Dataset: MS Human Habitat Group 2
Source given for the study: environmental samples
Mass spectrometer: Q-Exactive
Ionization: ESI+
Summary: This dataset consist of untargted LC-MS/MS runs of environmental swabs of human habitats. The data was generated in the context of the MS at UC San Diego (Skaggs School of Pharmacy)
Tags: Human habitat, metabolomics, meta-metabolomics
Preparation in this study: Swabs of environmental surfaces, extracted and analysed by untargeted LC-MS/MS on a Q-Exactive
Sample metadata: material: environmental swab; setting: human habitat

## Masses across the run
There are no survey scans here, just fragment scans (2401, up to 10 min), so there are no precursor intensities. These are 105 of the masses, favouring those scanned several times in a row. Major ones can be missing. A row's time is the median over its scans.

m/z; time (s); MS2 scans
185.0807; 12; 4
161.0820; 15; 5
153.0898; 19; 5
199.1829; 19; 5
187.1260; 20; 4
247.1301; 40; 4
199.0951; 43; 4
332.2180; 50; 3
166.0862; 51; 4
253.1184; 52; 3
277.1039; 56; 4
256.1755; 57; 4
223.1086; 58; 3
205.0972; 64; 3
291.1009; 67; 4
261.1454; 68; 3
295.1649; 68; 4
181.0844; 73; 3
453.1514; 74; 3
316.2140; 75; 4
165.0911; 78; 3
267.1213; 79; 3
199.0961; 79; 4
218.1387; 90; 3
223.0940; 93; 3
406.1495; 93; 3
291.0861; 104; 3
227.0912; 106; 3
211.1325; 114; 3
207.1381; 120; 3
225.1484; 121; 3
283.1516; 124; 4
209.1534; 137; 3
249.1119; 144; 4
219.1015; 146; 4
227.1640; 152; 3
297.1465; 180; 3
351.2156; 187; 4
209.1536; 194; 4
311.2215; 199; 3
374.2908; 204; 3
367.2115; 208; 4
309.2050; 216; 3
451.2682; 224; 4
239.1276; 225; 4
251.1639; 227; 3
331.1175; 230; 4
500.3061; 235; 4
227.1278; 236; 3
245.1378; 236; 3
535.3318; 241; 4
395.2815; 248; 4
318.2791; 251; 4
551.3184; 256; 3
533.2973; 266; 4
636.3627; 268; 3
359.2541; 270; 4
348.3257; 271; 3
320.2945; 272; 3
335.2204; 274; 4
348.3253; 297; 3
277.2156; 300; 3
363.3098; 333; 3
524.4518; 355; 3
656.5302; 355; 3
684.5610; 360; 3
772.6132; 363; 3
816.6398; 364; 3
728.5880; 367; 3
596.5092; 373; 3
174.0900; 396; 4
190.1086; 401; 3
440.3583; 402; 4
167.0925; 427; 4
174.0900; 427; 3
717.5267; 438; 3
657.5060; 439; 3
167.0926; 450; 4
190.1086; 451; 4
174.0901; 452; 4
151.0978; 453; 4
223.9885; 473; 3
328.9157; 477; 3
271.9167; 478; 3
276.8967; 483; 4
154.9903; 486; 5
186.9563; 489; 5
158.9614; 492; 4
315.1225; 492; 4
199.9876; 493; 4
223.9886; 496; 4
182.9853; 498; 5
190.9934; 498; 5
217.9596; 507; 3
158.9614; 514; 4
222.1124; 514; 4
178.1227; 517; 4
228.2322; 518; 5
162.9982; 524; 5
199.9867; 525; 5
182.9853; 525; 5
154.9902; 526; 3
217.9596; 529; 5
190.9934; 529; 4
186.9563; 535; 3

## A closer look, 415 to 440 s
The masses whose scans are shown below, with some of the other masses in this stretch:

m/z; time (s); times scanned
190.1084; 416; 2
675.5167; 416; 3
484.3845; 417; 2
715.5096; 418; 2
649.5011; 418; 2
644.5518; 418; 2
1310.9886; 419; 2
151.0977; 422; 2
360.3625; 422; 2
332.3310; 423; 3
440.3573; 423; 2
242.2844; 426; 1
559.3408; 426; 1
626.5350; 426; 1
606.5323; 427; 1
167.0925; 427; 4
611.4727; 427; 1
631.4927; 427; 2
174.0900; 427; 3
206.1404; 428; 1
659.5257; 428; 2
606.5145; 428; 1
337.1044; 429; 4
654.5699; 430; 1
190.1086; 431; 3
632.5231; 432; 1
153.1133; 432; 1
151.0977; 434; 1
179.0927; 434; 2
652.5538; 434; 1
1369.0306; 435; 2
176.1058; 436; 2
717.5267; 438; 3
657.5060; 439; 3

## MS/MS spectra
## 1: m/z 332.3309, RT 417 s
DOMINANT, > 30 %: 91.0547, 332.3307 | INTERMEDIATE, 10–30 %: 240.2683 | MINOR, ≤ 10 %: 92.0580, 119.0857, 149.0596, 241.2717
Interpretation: Ion formula C23H42N+; adduct and structure open. (p = 1.00). Class: Benzene and substituted derivatives.
Assigned peaks: m/z 91.0547 C7H7+; m/z 119.0857 C9H11+; m/z 240.2683 C16H34N+ loss of C7H8; m/z 332.3307 C23H42N+ (precursor)

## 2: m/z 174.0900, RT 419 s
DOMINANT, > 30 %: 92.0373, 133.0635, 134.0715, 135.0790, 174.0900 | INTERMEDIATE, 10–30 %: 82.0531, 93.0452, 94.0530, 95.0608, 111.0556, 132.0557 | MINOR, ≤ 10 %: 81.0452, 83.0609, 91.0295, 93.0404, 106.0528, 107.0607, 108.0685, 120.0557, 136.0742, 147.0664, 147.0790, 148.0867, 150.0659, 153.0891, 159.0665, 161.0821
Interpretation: By mass alone: 134.0715 C7H8N3+, 132.0557 C7H6N3+, 120.0557 C6H6N3+, 107.0607 C6H7N2+.

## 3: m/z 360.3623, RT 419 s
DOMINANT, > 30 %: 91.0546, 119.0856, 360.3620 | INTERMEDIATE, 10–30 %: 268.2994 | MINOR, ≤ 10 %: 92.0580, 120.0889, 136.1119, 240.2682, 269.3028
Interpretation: Ion formula C25H46N+; adduct and structure open. (p = 0.99). Class: Benzene and substituted derivatives.
Assigned peaks: m/z 91.0546 C7H7+; m/z 119.0856 C9H11+; m/z 240.2682 C16H34N+ loss of C9H12; m/z 268.2994 C18H38N+ loss of C7H8; m/z 360.3620 C25H46N+ (precursor)

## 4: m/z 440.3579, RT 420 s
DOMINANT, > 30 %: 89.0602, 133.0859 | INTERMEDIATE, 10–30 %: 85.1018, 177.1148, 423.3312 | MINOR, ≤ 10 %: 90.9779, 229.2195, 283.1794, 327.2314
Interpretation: [M+NH4]+ of C22H46O7; a weak lead is CCCCCCCCCCOCCOCCOCCOCCOCCOCCO or something close to it. (p = 0.51). Class: Organooxygen compounds.
Possible structures for C22H46O7 [M+NH4]+ (probability): 32% CCCCCCCCCCOCCOCCOCCOCCOCCOCCO; 6% CC(C)CCCCCCCOCCOCCOCCOCCOCCOCCO; 62% none of these
Assigned peaks: m/z 85.1018 C6H13+; m/z 89.0602 C4H9O2+; m/z 133.0859 C6H13O3+; m/z 177.1148 C11H15NO+•; m/z 423.3312 C22H47O7+ loss of NH3

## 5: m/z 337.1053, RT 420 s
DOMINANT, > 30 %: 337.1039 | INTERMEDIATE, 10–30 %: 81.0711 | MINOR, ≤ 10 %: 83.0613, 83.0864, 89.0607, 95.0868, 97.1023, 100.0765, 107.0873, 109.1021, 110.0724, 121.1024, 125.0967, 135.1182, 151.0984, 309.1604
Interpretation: Ion formula probably C18H18NaO5+. A better scan would help confirm this.

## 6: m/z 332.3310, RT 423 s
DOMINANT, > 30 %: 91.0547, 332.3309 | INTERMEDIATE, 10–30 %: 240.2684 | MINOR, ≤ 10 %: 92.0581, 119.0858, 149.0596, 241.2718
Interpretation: Ion formula C23H42N+; adduct and structure open. (p = 1.00). Class: Benzene and substituted derivatives.
Assigned peaks: m/z 91.0547 C7H7+; m/z 119.0858 C9H11+; m/z 240.2684 C16H34N+ loss of C7H8; m/z 332.3309 C23H42N+ (precursor)

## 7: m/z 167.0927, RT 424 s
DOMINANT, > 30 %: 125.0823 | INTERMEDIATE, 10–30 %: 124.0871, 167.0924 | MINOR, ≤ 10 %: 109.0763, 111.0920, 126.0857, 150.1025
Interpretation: Ion C7H11N4O+, likely [M+H]+ of C7H10N4O; structure open. (p = 0.95). Class: Organonitrogen compounds.
Possible structures for C7H10N4O [M+H]+ (probability): 6% CC(=O)Nc1nc(C)nc(C)n1 (in silico); 5% CC(=O)Nc1nnc(C)c(C)n1 (in silico); 4% N-[6-(methylamino)pyrimidin-4-yl]acetamide, CNc1cc(NC(C)=O)ncn1; 85% none of these
Assigned peaks: m/z 109.0763 C6H9N2+ loss of CH2N2O; m/z 124.0871 C6H10N3+ loss of HNCO; m/z 125.0823 C5H9N4+ loss of C2H2O; m/z 167.0924 C7H11N4O+ (precursor)

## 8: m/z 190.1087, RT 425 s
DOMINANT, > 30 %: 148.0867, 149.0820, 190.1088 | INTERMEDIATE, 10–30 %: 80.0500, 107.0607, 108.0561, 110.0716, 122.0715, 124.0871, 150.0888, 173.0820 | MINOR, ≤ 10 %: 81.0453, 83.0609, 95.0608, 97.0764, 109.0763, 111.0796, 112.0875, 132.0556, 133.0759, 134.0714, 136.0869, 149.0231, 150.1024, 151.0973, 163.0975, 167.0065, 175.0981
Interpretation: Ion formula C9H12N5+; adduct and structure open. (p = 0.97).
Assigned peaks: m/z 80.0500 C5H6N+ loss of C4H6N4; m/z 81.0453 C4H5N2+ loss of C5H7N3; m/z 83.0609 C4H7N2+ loss of C5H5N3; m/z 95.0608 C5H7N2+ loss of C4H5N3; m/z 107.0607 C6H7N2+ loss of C3H5N3; m/z 108.0561 C5H6N3+ loss of C4H6N2; m/z 109.0763 C6H9N2+ loss of C3H3N3; m/z 110.0716 C5H8N3+ loss of C4H4N2; m/z 112.0875 C5H10N3+ loss of C4H2N2; m/z 122.0715 C6H8N3+ loss of C3H4N2; m/z 124.0871 C6H10N3+ loss of C3H2N2; m/z 133.0759 C8H9N2+ loss of CH3N3; m/z 134.0714 C7H8N3+ loss of C2H4N2; m/z 136.0869 C7H10N3+ loss of C2H2N2; m/z 148.0867 C8H10N3+ loss of CH2N2; m/z 149.0820 C7H9N4+ loss of C2H3N; m/z 150.1024 C8H12N3+ loss of CN2; m/z 151.0973 C7H11N4+ loss of C2HN; m/z 163.0975 C8H11N4+ loss of HCN; m/z 173.0820 C9H9N4+ loss of NH3; m/z 190.1088 C9H12N5+ (precursor)

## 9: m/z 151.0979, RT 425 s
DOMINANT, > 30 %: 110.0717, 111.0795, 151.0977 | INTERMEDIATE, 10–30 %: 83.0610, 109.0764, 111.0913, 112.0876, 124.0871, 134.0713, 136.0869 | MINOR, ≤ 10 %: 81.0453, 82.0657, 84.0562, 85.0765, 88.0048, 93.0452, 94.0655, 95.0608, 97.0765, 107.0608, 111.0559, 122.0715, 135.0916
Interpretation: Ion formula C7H11N4+; adduct and structure open. (p = 0.99).
Assigned peaks: m/z 82.0657 C5H8N+ loss of C2H3N3; m/z 83.0610 C4H7N2+ loss of C3H4N2; m/z 84.0562 C3H6N3+ loss of C4H5N; m/z 85.0765 C4H9N2+ loss of C3H2N2; m/z 95.0608 C5H7N2+ loss of C2H4N2; m/z 97.0765 C5H9N2+ loss of C2H2N2; m/z 107.0608 C6H7N2+ loss of CH4N2; m/z 109.0764 C6H9N2+ loss of CH2N2; m/z 110.0717 C5H8N3+ loss of C2H3N; m/z 111.0913 C6H11N2+ loss of CN2; m/z 112.0876 C5H10N3+ loss of C2HN; m/z 122.0715 C6H8N3+ loss of CH3N; m/z 124.0871 C6H10N3+ loss of HCN; m/z 134.0713 C7H8N3+ loss of NH3; m/z 151.0977 C7H11N4+ (precursor)

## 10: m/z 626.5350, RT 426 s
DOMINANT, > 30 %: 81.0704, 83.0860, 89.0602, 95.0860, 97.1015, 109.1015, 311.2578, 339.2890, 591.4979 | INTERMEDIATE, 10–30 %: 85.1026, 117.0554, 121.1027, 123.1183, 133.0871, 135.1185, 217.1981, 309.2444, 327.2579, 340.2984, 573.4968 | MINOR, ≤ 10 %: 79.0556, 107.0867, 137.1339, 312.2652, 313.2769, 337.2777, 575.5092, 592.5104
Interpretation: Ion formula probably C37H72NO6+.
Assigned peaks: m/z 81.0704 C6H9+; m/z 83.0860 C6H11+; m/z 95.0860 C7H11+; m/z 97.1015 C7H13+; m/z 109.1015 C8H13+; m/z 117.0554 C5H9O3+; m/z 309.2444 C22H31N+•; m/z 311.2578 C19H35O3+; m/z 339.2890 C21H39O3+; m/z 591.4979 C37H67O5+ loss of H2O + NH3

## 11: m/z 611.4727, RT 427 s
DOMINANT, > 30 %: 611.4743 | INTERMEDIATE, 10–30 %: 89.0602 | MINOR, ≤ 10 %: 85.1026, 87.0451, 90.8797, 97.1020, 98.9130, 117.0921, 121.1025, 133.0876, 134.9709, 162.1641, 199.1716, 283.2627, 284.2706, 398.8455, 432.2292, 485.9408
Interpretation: [M+H]+ of C32H66O10; a weak lead is CCCCCCCCCCCCCCOCCOCCOCCOCCOCCOCCOCCOCCOCCO or something close to it. (p = 0.50).
Possible structures for C32H66O10 [M+H]+ (probability): 35% CCCCCCCCCCCCCCOCCOCCOCCOCCOCCOCCOCCOCCOCCO; 4% CCCCCCCCCCCCOCCCCOCCOCCOCCOCCOCCOCCOCCOCCO; 4% CCCCCCCCOCCOCCOCCOCCOCCOCCOCCOCCOCCOCCCCCC; 57% none of these
Assigned peaks: m/z 87.0451 C4H7O2+; m/z 89.0602 C4H9O2+; m/z 97.1020 C7H13+; m/z 117.0921 C6H13O2+; m/z 283.2627 C18H35O2+; m/z 611.4743 C32H67O10+ (precursor)

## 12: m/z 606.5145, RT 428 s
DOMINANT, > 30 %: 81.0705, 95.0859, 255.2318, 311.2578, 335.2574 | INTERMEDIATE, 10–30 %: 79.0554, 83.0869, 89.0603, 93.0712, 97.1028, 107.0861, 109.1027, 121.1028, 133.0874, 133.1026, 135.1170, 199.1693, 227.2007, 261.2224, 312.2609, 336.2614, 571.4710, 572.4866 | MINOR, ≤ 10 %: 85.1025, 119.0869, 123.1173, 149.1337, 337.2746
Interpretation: By mass alone: 135.1170 C10H15+, 123.1173 C9H15+, 107.0861 C8H11+, 95.0859 C7H11+, 89.0603 C4H9O2+, 81.0705 C6H9+.

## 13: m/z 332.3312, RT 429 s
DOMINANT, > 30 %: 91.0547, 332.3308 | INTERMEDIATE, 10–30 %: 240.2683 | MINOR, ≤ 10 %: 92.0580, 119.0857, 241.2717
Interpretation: Ion formula C23H42N+; adduct and structure open. (p = 1.00).
Assigned peaks: m/z 91.0547 C7H7+; m/z 119.0857 C9H11+; m/z 240.2683 C16H34N+ loss of C7H8; m/z 332.3308 C23H42N+ (precursor)

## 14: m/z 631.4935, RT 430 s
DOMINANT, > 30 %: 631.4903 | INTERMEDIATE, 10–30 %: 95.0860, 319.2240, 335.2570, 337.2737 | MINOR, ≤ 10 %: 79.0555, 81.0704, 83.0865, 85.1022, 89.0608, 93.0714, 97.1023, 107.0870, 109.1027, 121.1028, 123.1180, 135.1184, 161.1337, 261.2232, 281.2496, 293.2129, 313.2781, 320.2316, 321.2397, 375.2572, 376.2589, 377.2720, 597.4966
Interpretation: Ion formula probably C37H68NaO6+.
Assigned peaks: m/z 81.0704 C6H9+; m/z 83.0865 C6H11+; m/z 85.1022 C6H13+; m/z 95.0860 C7H11+; m/z 293.2129 C18H29O3+; m/z 319.2240 C18H32NaO3+; m/z 321.2397 C18H34NaO3+; m/z 337.2737 C21H37O3+; m/z 631.4903 C37H68NaO6+ (precursor)

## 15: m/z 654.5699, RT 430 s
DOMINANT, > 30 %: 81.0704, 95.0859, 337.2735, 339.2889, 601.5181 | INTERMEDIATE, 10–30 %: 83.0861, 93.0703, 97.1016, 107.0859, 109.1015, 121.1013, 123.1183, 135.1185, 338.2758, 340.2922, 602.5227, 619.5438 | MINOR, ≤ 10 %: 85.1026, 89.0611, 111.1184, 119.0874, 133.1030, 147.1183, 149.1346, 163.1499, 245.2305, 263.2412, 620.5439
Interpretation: Ion C39H76NO6+, likely [M+NH4]+ of C39H72O6; structure open. (p = 0.92).
Assigned peaks: m/z 81.0704 C6H9+; m/z 83.0861 C6H11+; m/z 93.0703 C7H9+; m/z 95.0859 C7H11+; m/z 97.1016 C7H13+; m/z 107.0859 C8H11+; m/z 109.1015 C8H13+; m/z 121.1013 C9H13+; m/z 337.2735 C21H37O3+; m/z 339.2889 C21H39O3+; m/z 601.5181 C39H69O4+ loss of 2 H2O + NH3

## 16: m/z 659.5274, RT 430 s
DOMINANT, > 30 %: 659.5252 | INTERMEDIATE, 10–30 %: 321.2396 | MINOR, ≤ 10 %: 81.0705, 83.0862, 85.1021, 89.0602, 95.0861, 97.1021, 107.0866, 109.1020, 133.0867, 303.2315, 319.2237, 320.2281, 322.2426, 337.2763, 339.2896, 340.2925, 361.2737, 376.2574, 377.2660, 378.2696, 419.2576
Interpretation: Comes out with scan 15, and together they fit one molecule, C39H72O6, as [M+NH4]+ there and [M+Na]+ here. Without that clue: By mass alone: 133.0867 C6H13O3+, 109.1020 C8H13+, 95.0861 C7H11+, 89.0602 C4H9O2+, 83.0862 C6H11+, 81.0705 C6H9+.

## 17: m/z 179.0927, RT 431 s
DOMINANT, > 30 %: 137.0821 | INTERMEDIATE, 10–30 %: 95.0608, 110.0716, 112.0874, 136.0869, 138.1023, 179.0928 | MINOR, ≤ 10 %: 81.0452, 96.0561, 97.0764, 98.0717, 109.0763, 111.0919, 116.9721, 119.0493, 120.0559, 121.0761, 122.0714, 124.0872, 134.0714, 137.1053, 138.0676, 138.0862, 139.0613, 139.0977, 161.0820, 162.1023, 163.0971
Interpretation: Ion C8H11N4O+, likely [M+H]+ of C8H10N4O; structure open. (p = 0.83).
Assigned peaks: m/z 81.0452 C4H5N2+ loss of C4H6N2O; m/z 95.0608 C5H7N2+ loss of C3H4N2O; m/z 96.0561 C4H6N3+ loss of C4H5NO; m/z 97.0764 C5H9N2+ loss of C3H2N2O; m/z 109.0763 C6H9N2+ loss of C2H2N2O; m/z 110.0716 C5H8N3+ loss of C3H3NO; m/z 111.0919 C6H11N2+ loss of C2N2O; m/z 112.0874 C5H10N3+ loss of C3HNO; m/z 120.0559 C6H6N3+ loss of C2H5NO; m/z 121.0761 C7H9N2+ loss of CH2N2O; m/z 122.0714 C6H8N3+ loss of C2H3NO; m/z 134.0714 C7H8N3+ loss of CH3NO; m/z 136.0869 C7H10N3+ loss of HNCO; m/z 137.0821 C6H9N4+ loss of C2H2O; m/z 139.0613 C5H7N4O+ loss of C3H4; m/z 161.0820 C8H9N4+ loss of H2O; m/z 179.0928 C8H11N4O+ (precursor)

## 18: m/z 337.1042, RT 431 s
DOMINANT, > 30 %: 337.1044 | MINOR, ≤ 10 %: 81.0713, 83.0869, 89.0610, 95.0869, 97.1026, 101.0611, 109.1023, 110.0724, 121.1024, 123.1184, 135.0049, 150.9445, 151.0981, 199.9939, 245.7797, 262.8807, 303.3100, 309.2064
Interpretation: Ion formula probably C18H18NaO5+.

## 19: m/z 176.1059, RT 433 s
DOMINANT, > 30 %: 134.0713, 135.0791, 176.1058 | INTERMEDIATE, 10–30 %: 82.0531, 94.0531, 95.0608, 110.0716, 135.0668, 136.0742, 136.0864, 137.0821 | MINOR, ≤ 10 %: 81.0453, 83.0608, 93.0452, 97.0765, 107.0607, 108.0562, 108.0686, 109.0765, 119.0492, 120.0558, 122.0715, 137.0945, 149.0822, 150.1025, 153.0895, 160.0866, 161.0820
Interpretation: Ion formula probably C11H14NO+. A better scan would help confirm this.

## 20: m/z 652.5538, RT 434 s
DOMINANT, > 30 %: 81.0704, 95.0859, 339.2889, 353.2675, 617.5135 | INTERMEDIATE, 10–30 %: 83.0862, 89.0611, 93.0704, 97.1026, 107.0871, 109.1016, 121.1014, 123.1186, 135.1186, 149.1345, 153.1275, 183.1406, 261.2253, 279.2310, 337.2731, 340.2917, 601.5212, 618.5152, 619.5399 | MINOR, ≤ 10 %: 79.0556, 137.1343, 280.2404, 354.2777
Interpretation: Ion formula probably C39H74NO6+.
Assigned peaks: m/z 81.0704 C6H9+; m/z 83.0862 C6H11+; m/z 93.0704 C7H9+; m/z 95.0859 C7H11+; m/z 109.1016 C8H13+; m/z 121.1014 C9H13+; m/z 153.1275 C10H17O+; m/z 279.2310 C18H31O2+; m/z 337.2731 C21H37O3+; m/z 339.2889 C21H39O3+; m/z 353.2675 C21H37O4+; m/z 617.5135 C39H69O5+ loss of H2O + NH3

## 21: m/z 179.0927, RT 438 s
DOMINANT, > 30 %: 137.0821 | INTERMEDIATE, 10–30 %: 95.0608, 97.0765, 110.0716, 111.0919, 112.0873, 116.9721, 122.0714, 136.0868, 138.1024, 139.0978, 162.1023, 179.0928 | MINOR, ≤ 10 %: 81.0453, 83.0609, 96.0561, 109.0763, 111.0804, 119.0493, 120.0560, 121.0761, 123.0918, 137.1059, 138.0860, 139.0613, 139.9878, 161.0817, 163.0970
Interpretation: Ion C8H11N4O+, likely [M+H]+ of C8H10N4O; structure open. (p = 0.83).
Assigned peaks: m/z 81.0453 C4H5N2+ loss of C4H6N2O; m/z 83.0609 C4H7N2+ loss of C4H4N2O; m/z 95.0608 C5H7N2+ loss of C3H4N2O; m/z 96.0561 C4H6N3+ loss of C4H5NO; m/z 97.0765 C5H9N2+ loss of C3H2N2O; m/z 109.0763 C6H9N2+ loss of C2H2N2O; m/z 110.0716 C5H8N3+ loss of C3H3NO; m/z 111.0919 C6H11N2+ loss of C2N2O; m/z 112.0873 C5H10N3+ loss of C3HNO; m/z 120.0560 C6H6N3+ loss of C2H5NO; m/z 121.0761 C7H9N2+ loss of CH2N2O; m/z 122.0714 C6H8N3+ loss of C2H3NO; m/z 123.0918 C7H11N2+ loss of CN2O; m/z 136.0868 C7H10N3+ loss of HNCO; m/z 137.0821 C6H9N4+ loss of C2H2O; m/z 139.0613 C5H7N4O+ loss of C3H4; m/z 161.0817 C8H9N4+ loss of H2O; m/z 179.0928 C8H11N4O+ (precursor)

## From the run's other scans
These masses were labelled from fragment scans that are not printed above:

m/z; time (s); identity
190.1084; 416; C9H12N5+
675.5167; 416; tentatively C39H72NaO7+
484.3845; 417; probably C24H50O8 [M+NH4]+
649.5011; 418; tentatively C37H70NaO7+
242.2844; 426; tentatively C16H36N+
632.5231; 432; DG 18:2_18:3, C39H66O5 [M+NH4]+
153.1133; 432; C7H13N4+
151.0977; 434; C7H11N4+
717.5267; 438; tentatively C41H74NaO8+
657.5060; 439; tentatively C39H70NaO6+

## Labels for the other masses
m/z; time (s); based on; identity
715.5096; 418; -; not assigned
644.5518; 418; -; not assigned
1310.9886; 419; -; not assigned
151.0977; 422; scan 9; C7H11N4+
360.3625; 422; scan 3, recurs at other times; C25H46N+ (perhaps background, or a peak's tail)
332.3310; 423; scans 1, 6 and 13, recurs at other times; C23H42N+ (perhaps background, or a peak's tail)
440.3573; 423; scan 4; tentatively CCCCCCCCCCOCCOCCOCCOCCOCCOCCO or an isomer, C22H46O7 [M+NH4]+, usually a lab contaminant
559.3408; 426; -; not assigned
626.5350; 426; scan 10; tentatively C37H72NO6+
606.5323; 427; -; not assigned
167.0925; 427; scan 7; probably C7H10N4O [M+H]+
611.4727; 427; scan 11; tentatively CCCCCCCCCCCCCCOCCOCCOCCOCCOCCOCCOCCOCCOCCO or an isomer, C32H66O10 [M+H]+, usually a lab contaminant
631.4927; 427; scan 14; tentatively C37H68NaO6+
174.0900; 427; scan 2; not assigned
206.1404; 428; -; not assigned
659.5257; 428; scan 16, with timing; probably [M+Na]+ of the molecule that gives 654.5699 (C39H72O6)
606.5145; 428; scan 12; not assigned
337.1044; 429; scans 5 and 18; tentatively C18H18NaO5+
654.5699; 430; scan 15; probably C39H72O6 [M+NH4]+
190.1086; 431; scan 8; C9H12N5+
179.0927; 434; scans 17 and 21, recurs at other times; probably C8H10N4O [M+H]+ (perhaps background, or a peak's tail)
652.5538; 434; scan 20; tentatively C39H74NO6+
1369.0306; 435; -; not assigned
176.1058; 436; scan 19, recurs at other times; tentatively C11H14NO+ (perhaps background, or a peak's tail)

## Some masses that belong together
- At 430 s, 2 masses probably come from one molecule, C39H72O6: 654.5699 [M+NH4]+ and 659.5257 [M+Na]+.